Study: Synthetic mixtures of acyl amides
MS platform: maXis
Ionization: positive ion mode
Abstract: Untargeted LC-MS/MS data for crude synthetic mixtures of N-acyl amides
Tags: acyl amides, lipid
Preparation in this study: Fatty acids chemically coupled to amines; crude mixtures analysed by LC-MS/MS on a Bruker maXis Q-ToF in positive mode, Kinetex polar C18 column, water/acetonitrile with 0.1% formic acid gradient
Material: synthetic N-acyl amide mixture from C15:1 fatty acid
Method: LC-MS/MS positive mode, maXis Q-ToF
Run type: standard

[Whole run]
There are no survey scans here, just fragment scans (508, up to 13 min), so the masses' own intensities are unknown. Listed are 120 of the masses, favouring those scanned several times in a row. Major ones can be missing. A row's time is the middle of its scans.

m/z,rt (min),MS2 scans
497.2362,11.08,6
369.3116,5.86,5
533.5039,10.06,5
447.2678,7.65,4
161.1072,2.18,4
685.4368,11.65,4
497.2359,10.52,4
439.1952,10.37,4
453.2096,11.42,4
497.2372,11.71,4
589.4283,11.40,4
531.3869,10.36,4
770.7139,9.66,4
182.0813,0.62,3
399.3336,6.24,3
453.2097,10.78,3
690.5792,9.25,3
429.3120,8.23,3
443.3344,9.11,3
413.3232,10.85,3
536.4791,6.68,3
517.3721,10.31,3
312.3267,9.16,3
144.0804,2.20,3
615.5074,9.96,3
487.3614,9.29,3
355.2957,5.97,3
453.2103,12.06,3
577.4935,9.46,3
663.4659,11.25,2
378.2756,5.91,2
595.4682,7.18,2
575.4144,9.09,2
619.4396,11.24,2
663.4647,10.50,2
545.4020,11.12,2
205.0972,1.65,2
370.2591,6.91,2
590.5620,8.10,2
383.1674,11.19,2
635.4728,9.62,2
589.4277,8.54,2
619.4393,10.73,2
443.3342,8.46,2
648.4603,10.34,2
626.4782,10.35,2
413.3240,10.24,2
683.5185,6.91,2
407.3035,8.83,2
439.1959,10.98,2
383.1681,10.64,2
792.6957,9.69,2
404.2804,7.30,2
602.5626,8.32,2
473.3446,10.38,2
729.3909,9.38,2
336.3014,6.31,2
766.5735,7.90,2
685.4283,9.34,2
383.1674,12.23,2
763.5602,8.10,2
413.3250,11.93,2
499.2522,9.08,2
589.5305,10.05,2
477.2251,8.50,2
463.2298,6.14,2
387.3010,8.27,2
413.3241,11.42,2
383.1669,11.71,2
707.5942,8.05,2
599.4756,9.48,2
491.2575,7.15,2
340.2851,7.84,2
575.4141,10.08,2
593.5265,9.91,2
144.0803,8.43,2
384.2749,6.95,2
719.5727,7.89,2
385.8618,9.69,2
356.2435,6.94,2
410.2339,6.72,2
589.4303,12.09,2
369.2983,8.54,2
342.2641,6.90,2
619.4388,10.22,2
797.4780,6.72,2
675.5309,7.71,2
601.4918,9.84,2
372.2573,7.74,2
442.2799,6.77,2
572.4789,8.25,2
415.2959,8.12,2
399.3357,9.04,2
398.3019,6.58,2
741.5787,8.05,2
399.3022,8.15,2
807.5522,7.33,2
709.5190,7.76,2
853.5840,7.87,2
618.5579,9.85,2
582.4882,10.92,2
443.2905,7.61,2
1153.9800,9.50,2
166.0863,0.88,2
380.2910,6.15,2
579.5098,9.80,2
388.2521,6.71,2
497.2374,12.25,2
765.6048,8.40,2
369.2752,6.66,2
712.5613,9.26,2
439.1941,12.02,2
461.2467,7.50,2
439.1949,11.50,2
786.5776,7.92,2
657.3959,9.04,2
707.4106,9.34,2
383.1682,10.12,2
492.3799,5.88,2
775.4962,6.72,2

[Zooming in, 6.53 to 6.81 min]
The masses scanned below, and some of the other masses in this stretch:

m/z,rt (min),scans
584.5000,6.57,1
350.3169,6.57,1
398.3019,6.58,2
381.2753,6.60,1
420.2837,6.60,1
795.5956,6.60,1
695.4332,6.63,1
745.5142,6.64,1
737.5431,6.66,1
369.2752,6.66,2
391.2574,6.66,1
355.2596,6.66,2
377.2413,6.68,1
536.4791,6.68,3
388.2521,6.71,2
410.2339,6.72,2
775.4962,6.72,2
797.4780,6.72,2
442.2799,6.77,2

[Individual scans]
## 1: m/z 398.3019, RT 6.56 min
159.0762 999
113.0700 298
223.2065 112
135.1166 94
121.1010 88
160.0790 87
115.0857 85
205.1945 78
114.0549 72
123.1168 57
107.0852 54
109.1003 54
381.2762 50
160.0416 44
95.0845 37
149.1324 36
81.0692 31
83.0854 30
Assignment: C21H40N3O4+; most likely C21H39N3O4 as [M+H]+. No structure assigned. Likely class: Carboxylic acids and derivatives.
Fragment ions:
205.1945 C15H25+
159.0762 C6H11N2O3+
135.1166 C10H15+
123.1168 C9H15+
121.1010 C9H13+
115.0857 C5H11N2O+
114.0549 C5H8NO2+
113.0700 C5H9N2O+
109.1003 C8H13+
107.0852 C8H11+

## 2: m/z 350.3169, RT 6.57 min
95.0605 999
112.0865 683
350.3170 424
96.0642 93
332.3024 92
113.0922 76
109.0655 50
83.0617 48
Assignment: C21H40N3O+; most likely C21H39N3O as [M+H]+. No structure assigned. Likely class: Fatty Acyls.
Fragment ions:
350.3170 precursor
112.0865 C5H10N3+
109.0655 C7H9O+
95.0605 C5H7N2+

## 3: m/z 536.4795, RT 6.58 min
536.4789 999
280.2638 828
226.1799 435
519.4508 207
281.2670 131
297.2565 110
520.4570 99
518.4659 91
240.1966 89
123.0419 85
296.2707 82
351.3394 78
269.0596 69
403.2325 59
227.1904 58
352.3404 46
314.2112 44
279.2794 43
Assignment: Precursor loses NH3 to 519.4508. Ranked ion formulas (unconfirmed): C32H62N3O3+ 0.94. The first would be C32H61N3O3 as [M+H]+. If C32H62N3O3+: fragments: 519.4508 C32H59N2O3+, 518.4659 C32H60N3O2+, 280.2638 C18H34NO+, 279.2794 C18H35N2+, 226.1799 C13H24NO2+.

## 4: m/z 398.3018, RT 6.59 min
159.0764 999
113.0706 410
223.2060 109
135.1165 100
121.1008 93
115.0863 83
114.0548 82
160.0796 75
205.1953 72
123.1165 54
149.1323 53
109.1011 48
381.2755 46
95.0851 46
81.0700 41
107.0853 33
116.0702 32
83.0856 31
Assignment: C21H40N3O4+; most likely C21H39N3O4 as [M+H]+. No structure assigned. Likely class: Carboxylic acids and derivatives.
Fragment ions:
223.2060 C15H27O+
205.1953 C15H25+
159.0764 C6H11N2O3+
149.1323 C11H17+
135.1165 C10H15+
123.1165 C9H15+
121.1008 C9H13+
115.0863 C5H11N2O+
114.0548 C5H8NO2+
113.0706 C5H9N2O+
109.1011 C8H13+
95.0851 C7H11+
81.0700 C6H9+

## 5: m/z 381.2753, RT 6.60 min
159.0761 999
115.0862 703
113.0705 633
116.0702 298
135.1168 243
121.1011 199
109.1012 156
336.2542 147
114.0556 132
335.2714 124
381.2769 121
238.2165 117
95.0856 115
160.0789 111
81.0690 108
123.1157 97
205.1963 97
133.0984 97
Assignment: Appears at about the same time as scan 1, and together they fit one molecule, C21H39N3O4, as [M+H]+ there and [M+H-NH3]+ here. The ion is then C21H37N2O4+.
Fragment ions:
381.2769 precursor
238.2165 C15H28NO+
159.0761 C6H11N2O3+
135.1168 C10H15+
123.1157 C9H15+
121.1011 C9H13+
116.0702 C5H10NO2+
115.0862 C5H11N2O+
114.0556 C5H8NO2+
113.0705 C5H9N2O+
109.1012 C8H13+
95.0856 C7H11+
81.0690 C6H9+

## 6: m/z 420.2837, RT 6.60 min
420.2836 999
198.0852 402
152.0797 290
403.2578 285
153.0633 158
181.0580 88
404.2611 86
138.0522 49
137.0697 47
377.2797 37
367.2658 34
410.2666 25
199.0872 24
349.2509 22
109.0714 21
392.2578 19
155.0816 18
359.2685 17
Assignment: Elutes with scan 1, and the two masses fit one molecule, C21H39N3O4, as [M+H]+ there and [M+Na]+ here. So this ion is probably C21H39N3NaO4+.
Fragment ions:
420.2836 precursor
198.0852 C6H13N3NaO3+
181.0580 C6H10N2NaO3+
155.0816 C7H11N2O2+
153.0633 C5H10N2NaO2+
152.0797 C5H11N3NaO+
138.0522 C5H9NNaO2+
137.0697 C7H9N2O+

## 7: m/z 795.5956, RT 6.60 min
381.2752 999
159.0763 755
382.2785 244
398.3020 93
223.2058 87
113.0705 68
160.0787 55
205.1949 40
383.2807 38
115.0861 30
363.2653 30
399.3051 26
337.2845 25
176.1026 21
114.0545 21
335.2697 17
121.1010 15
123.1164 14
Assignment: Appears at about the same time as scan 1, and the two masses fit one molecule, C21H39N3O4, as [M+H]+ there and [2M+H]+ here. The ion is then C42H79N6O8+.
Fragment ions:
223.2058 C15H27O+
205.1949 C15H25+
159.0763 C6H11N2O3+
113.0705 C5H9N2O+

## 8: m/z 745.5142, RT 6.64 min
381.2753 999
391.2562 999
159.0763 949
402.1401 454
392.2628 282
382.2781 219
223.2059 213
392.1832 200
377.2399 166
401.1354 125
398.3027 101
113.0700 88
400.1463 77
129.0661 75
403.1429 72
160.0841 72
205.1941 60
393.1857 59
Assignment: Fragments with one fitting formula: 159.0763 C6H11N2O3+, 129.0661 C5H9N2O2+.

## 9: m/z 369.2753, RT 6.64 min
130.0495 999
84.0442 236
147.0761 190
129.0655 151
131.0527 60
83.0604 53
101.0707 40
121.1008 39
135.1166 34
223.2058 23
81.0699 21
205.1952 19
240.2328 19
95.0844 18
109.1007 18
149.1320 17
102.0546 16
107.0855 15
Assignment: Composition C20H37N2O4+; not identified further. Likely class: Carboxylic acids and derivatives.
Fragment ions:
147.0761 C5H11N2O3+
130.0495 C5H8NO3+
129.0655 C5H9N2O2+
84.0442 C4H6NO+
83.0604 C4H7N2+

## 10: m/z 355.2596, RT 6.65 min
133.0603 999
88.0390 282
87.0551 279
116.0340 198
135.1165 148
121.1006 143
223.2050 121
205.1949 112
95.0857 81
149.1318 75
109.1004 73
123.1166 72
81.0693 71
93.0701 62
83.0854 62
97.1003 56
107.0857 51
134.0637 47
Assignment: C19H35N2O4+; most likely C19H34N2O4 as [M+H]+. No structure assigned. Likely class: Carboxylic acids and derivatives.
Fragment ions:
223.2050 C15H27O+
205.1949 C15H25+
149.1318 C11H17+
135.1165 C10H15+
133.0603 C4H9N2O3+
123.1166 C9H15+
121.1006 C9H13+
116.0340 C4H6NO3+
109.1004 C8H13+
107.0857 C8H11+
97.1003 C7H13+
95.0857 C7H11+
93.0701 C7H9+
88.0390 C3H6NO2+
87.0551 C3H7N2O+
83.0854 C6H11+
81.0693 C6H9+

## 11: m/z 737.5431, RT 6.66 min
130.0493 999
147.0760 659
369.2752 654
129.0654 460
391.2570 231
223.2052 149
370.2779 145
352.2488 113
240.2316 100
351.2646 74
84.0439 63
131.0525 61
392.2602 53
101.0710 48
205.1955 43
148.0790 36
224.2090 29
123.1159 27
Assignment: Tentative composition C40H73N4O8+. This ion alone may not settle the call.
Fragment ions:
391.2570 C22H35N2O4+
369.2752 C20H37N2O4+
351.2646 C20H35N2O3+
240.2316 C15H30NO+
223.2052 C15H27O+
205.1955 C15H25+
147.0760 C5H11N2O3+
130.0493 C5H8NO3+
129.0654 C5H9N2O2+
101.0710 C4H9N2O+
84.0439 C4H6NO+

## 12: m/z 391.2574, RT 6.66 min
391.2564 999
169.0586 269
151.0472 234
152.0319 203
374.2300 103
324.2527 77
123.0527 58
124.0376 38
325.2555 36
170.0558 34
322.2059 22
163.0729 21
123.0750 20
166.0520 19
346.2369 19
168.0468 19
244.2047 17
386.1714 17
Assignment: C20H36N2NaO4+; most likely C20H36N2O4 as [M+Na]+. No structure assigned. Likely class: Carboxylic acids and derivatives.
Fragment ions:
391.2564 precursor
374.2300 C20H33NNaO4+ (NH3 lost)
324.2527 C19H34NO3+ (CH2NNaO lost)
244.2047 C17H26N+
169.0586 C5H10N2NaO3+
163.0729 C8H12NaO2+
152.0319 C5H7NNaO3+
151.0472 C5H8N2NaO2+
124.0376 C4H7NNaO2+

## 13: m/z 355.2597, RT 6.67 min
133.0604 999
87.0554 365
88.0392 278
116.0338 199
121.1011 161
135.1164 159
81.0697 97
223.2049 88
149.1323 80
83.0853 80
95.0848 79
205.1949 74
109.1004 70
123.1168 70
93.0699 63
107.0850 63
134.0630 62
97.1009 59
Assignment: C19H35N2O4+; most likely C19H34N2O4 as [M+H]+. No structure assigned. Likely class: Carboxylic acids and derivatives.
Fragment ions:
223.2049 C15H27O+
205.1949 C15H25+
149.1323 C11H17+
135.1164 C10H15+
133.0604 C4H9N2O3+
123.1168 C9H15+
121.1011 C9H13+
116.0338 C4H6NO3+
109.1004 C8H13+
107.0850 C8H11+
97.1009 C7H13+
95.0848 C7H11+
93.0699 C7H9+
88.0392 C3H6NO2+
87.0554 C3H7N2O+
83.0853 C6H11+
81.0697 C6H9+

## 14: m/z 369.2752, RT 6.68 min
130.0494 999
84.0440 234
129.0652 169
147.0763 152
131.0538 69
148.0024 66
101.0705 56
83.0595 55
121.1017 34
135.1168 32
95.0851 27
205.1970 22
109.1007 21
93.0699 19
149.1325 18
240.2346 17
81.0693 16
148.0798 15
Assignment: Elutes with scan 12, and together they fit one molecule, C20H36N2O4, as [M+Na]+ there and [M+H]+ here. The ion is then C20H37N2O4+.
Fragment ions:
147.0763 C5H11N2O3+
130.0494 C5H8NO3+
129.0652 C5H9N2O2+
101.0705 C4H9N2O+
84.0440 C4H6NO+
83.0595 C4H7N2+

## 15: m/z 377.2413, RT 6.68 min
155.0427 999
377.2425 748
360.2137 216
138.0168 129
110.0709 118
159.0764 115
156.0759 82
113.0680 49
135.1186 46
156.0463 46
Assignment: Elutes with scan 10, and the two masses fit one molecule, C19H34N2O4, as [M+H]+ there and [M+Na]+ here. That would make the ion C19H34N2NaO4+.
Fragment ions:
377.2425 precursor
360.2137 C19H31NNaO4+ (NH3 lost)
159.0764 C6H11N2O3+
155.0427 C4H8N2NaO3+
138.0168 C4H5NNaO3+
113.0680 C3H10N2NaO+

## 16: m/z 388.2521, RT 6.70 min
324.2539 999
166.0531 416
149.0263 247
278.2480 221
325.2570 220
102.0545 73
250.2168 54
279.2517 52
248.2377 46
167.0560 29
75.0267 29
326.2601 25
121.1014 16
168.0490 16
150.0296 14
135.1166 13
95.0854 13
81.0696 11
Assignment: C20H38NO4S+; most likely C20H37NO4S as [M+H]+. No structure assigned.

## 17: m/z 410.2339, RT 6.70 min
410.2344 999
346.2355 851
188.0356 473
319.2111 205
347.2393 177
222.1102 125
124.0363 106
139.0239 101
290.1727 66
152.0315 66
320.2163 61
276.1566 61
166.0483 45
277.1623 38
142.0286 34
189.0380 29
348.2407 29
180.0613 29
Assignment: Elutes with scan 16, and the two masses fit one molecule, C20H37NO4S, as [M+H]+ there and [M+Na]+ here. That would make the ion C20H37NNaO4S+.
Fragment ions:
410.2344 precursor
346.2355 C19H33NNaO3+ (CH4OS lost)
290.1727 C15H25NNaO3+
277.1623 C17H25OS+
276.1566 C14H23NNaO3+
222.1102 C10H17NNaO3+
188.0356 C5H11NNaO3S+
152.0315 C5H7NNaO3+
124.0363 C4H7NNaO2+

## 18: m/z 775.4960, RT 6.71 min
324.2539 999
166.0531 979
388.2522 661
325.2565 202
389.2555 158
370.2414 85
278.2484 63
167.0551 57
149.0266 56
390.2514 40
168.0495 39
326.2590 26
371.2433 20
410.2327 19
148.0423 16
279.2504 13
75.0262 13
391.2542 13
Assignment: Comes out with scan 16, and together they fit one molecule, C20H37NO4S, as [M+H]+ there and [2M+H]+ here. The ion is then C40H75N2O8S2+.
Fragment ions:
388.2522 C20H38NO4S+
370.2414 C20H36NO3S+
166.0531 C5H12NO3S+
149.0266 C5H9O3S+

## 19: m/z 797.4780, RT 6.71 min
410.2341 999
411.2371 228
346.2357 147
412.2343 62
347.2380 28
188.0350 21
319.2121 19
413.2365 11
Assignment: Elutes with scan 16, and the two masses fit one molecule, C20H37NO4S, as [M+H]+ there and [2M+Na]+ here. The ion is then C40H74N2NaO8S2+.
Fragment ions:
346.2357 C19H33NNaO3+

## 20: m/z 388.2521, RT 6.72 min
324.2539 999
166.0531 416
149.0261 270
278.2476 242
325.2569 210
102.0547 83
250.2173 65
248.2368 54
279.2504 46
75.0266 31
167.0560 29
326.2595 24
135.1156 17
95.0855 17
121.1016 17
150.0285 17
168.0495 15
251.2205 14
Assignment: C20H38NO4S+; most likely C20H37NO4S as [M+H]+. No structure assigned.

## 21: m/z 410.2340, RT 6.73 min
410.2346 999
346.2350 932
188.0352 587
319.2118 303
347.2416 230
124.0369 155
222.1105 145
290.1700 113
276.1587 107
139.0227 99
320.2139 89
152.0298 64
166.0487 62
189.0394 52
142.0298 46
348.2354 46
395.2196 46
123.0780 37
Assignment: Comes out with scan 16, and the two masses fit one molecule, C20H37NO4S, as [M+H]+ there and [M+Na]+ here. That would make the ion C20H37NNaO4S+.
Fragment ions:
410.2346 precursor
346.2350 C19H33NNaO3+ (CH4OS lost)
290.1700 C18H26OS+•
222.1105 C10H17NNaO3+
188.0352 C5H11NNaO3S+
166.0487 C8H8NO3+
142.0298 C4H9NNaOS+
124.0369 C4H7NNaO2+

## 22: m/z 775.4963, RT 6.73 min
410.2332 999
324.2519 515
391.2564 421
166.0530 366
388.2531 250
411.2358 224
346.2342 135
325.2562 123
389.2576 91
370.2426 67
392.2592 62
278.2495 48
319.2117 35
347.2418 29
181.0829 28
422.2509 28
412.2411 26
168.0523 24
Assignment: Elutes with scan 16, and together they fit one molecule, C20H37NO4S, as [M+H]+ there and [2M+H]+ here. The ion is then C40H75N2O8S2+.
Fragment ions:
388.2531 C23H36N2OS+•
370.2426 C16H36NO8+
324.2519 C19H34NO3+
166.0530 C5H12NO3S+

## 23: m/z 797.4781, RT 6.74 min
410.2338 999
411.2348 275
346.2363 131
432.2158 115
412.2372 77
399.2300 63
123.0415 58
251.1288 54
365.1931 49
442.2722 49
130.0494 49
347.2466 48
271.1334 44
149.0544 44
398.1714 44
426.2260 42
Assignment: Elutes with scan 16, and the two masses fit one molecule, C20H37NO4S, as [M+H]+ there and [2M+Na]+ here. That would make the ion C40H74N2NaO8S2+.
Fragment ions:
347.2466 C24H31N2+
346.2363 C21H32NO3+
271.1334 C12H24NaO3S+
130.0494 C5H8NO3+

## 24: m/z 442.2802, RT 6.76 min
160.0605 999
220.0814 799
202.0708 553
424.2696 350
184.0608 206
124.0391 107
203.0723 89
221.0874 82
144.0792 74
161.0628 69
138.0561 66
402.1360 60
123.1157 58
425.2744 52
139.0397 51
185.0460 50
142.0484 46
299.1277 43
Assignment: Fragments with one fitting formula: 160.0605 C6H10NO4+, 124.0391 C6H6NO2+.

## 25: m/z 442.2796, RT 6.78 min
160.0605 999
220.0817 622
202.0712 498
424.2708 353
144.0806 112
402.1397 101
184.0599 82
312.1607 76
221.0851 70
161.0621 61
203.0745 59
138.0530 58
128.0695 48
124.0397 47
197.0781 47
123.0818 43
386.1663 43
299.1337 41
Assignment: Fragments with one fitting formula: 160.0605 C6H10NO4+, 144.0806 C10H10N+.

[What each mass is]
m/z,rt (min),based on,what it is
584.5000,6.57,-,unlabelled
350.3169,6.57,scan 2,probably C21H39N3O [M+H]+
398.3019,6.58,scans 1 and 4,probably C21H39N3O4 [M+H]+
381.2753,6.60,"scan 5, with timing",probably [M+H-NH3]+ of the molecule that gives 398.3019 (C21H39N3O4)
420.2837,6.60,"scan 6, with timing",probably [M+Na]+ of the molecule that gives 398.3019 (C21H39N3O4)
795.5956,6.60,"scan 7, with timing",probably [2M+H]+ of the molecule that gives 398.3019 (C21H39N3O4)
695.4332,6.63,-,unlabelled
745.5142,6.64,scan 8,unlabelled
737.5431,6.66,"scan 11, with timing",probably [2M+H]+ of the molecule that gives 391.2574 (C20H36N2O4)
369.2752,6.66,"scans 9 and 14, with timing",probably [M+H]+ of the molecule that gives 391.2574 (C20H36N2O4)
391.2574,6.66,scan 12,probably C20H36N2O4 [M+Na]+
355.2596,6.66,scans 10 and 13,probably C19H34N2O4 [M+H]+
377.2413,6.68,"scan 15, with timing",probably [M+Na]+ of the molecule that gives 355.2596 (C19H34N2O4)
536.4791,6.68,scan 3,unlabelled
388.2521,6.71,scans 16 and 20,probably C20H37NO4S [M+H]+
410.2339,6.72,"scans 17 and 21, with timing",probably [M+Na]+ of the molecule that gives 388.2521 (C20H37NO4S)
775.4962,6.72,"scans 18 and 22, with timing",probably [2M+H]+ of the molecule that gives 388.2521 (C20H37NO4S)
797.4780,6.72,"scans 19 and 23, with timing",probably [2M+Na]+ of the molecule that gives 388.2521 (C20H37NO4S)
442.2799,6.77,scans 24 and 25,unlabelled

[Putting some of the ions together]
- At 6.58 min, 4 masses probably come from one molecule, C21H39N3O4: 398.3019 [M+H]+, 420.2837 [M+Na]+, 795.5956 [2M+H]+ and 381.2753 [M+H-NH3]+.
- At 6.66 min, 3 masses probably come from one molecule, C20H36N2O4: 391.2574 [M+Na]+, 369.2752 [M+H]+ and 737.5431 [2M+H]+.
- At 6.66 min, 2 masses probably come from one molecule, C19H34N2O4: 355.2596 [M+H]+ and 377.2413 [M+Na]+.
- At 6.71 min, 4 masses probably come from one molecule, C20H37NO4S: 388.2521 [M+H]+, 410.2339 [M+Na]+, 775.4962 [2M+H]+ and 797.4780 [2M+Na]+.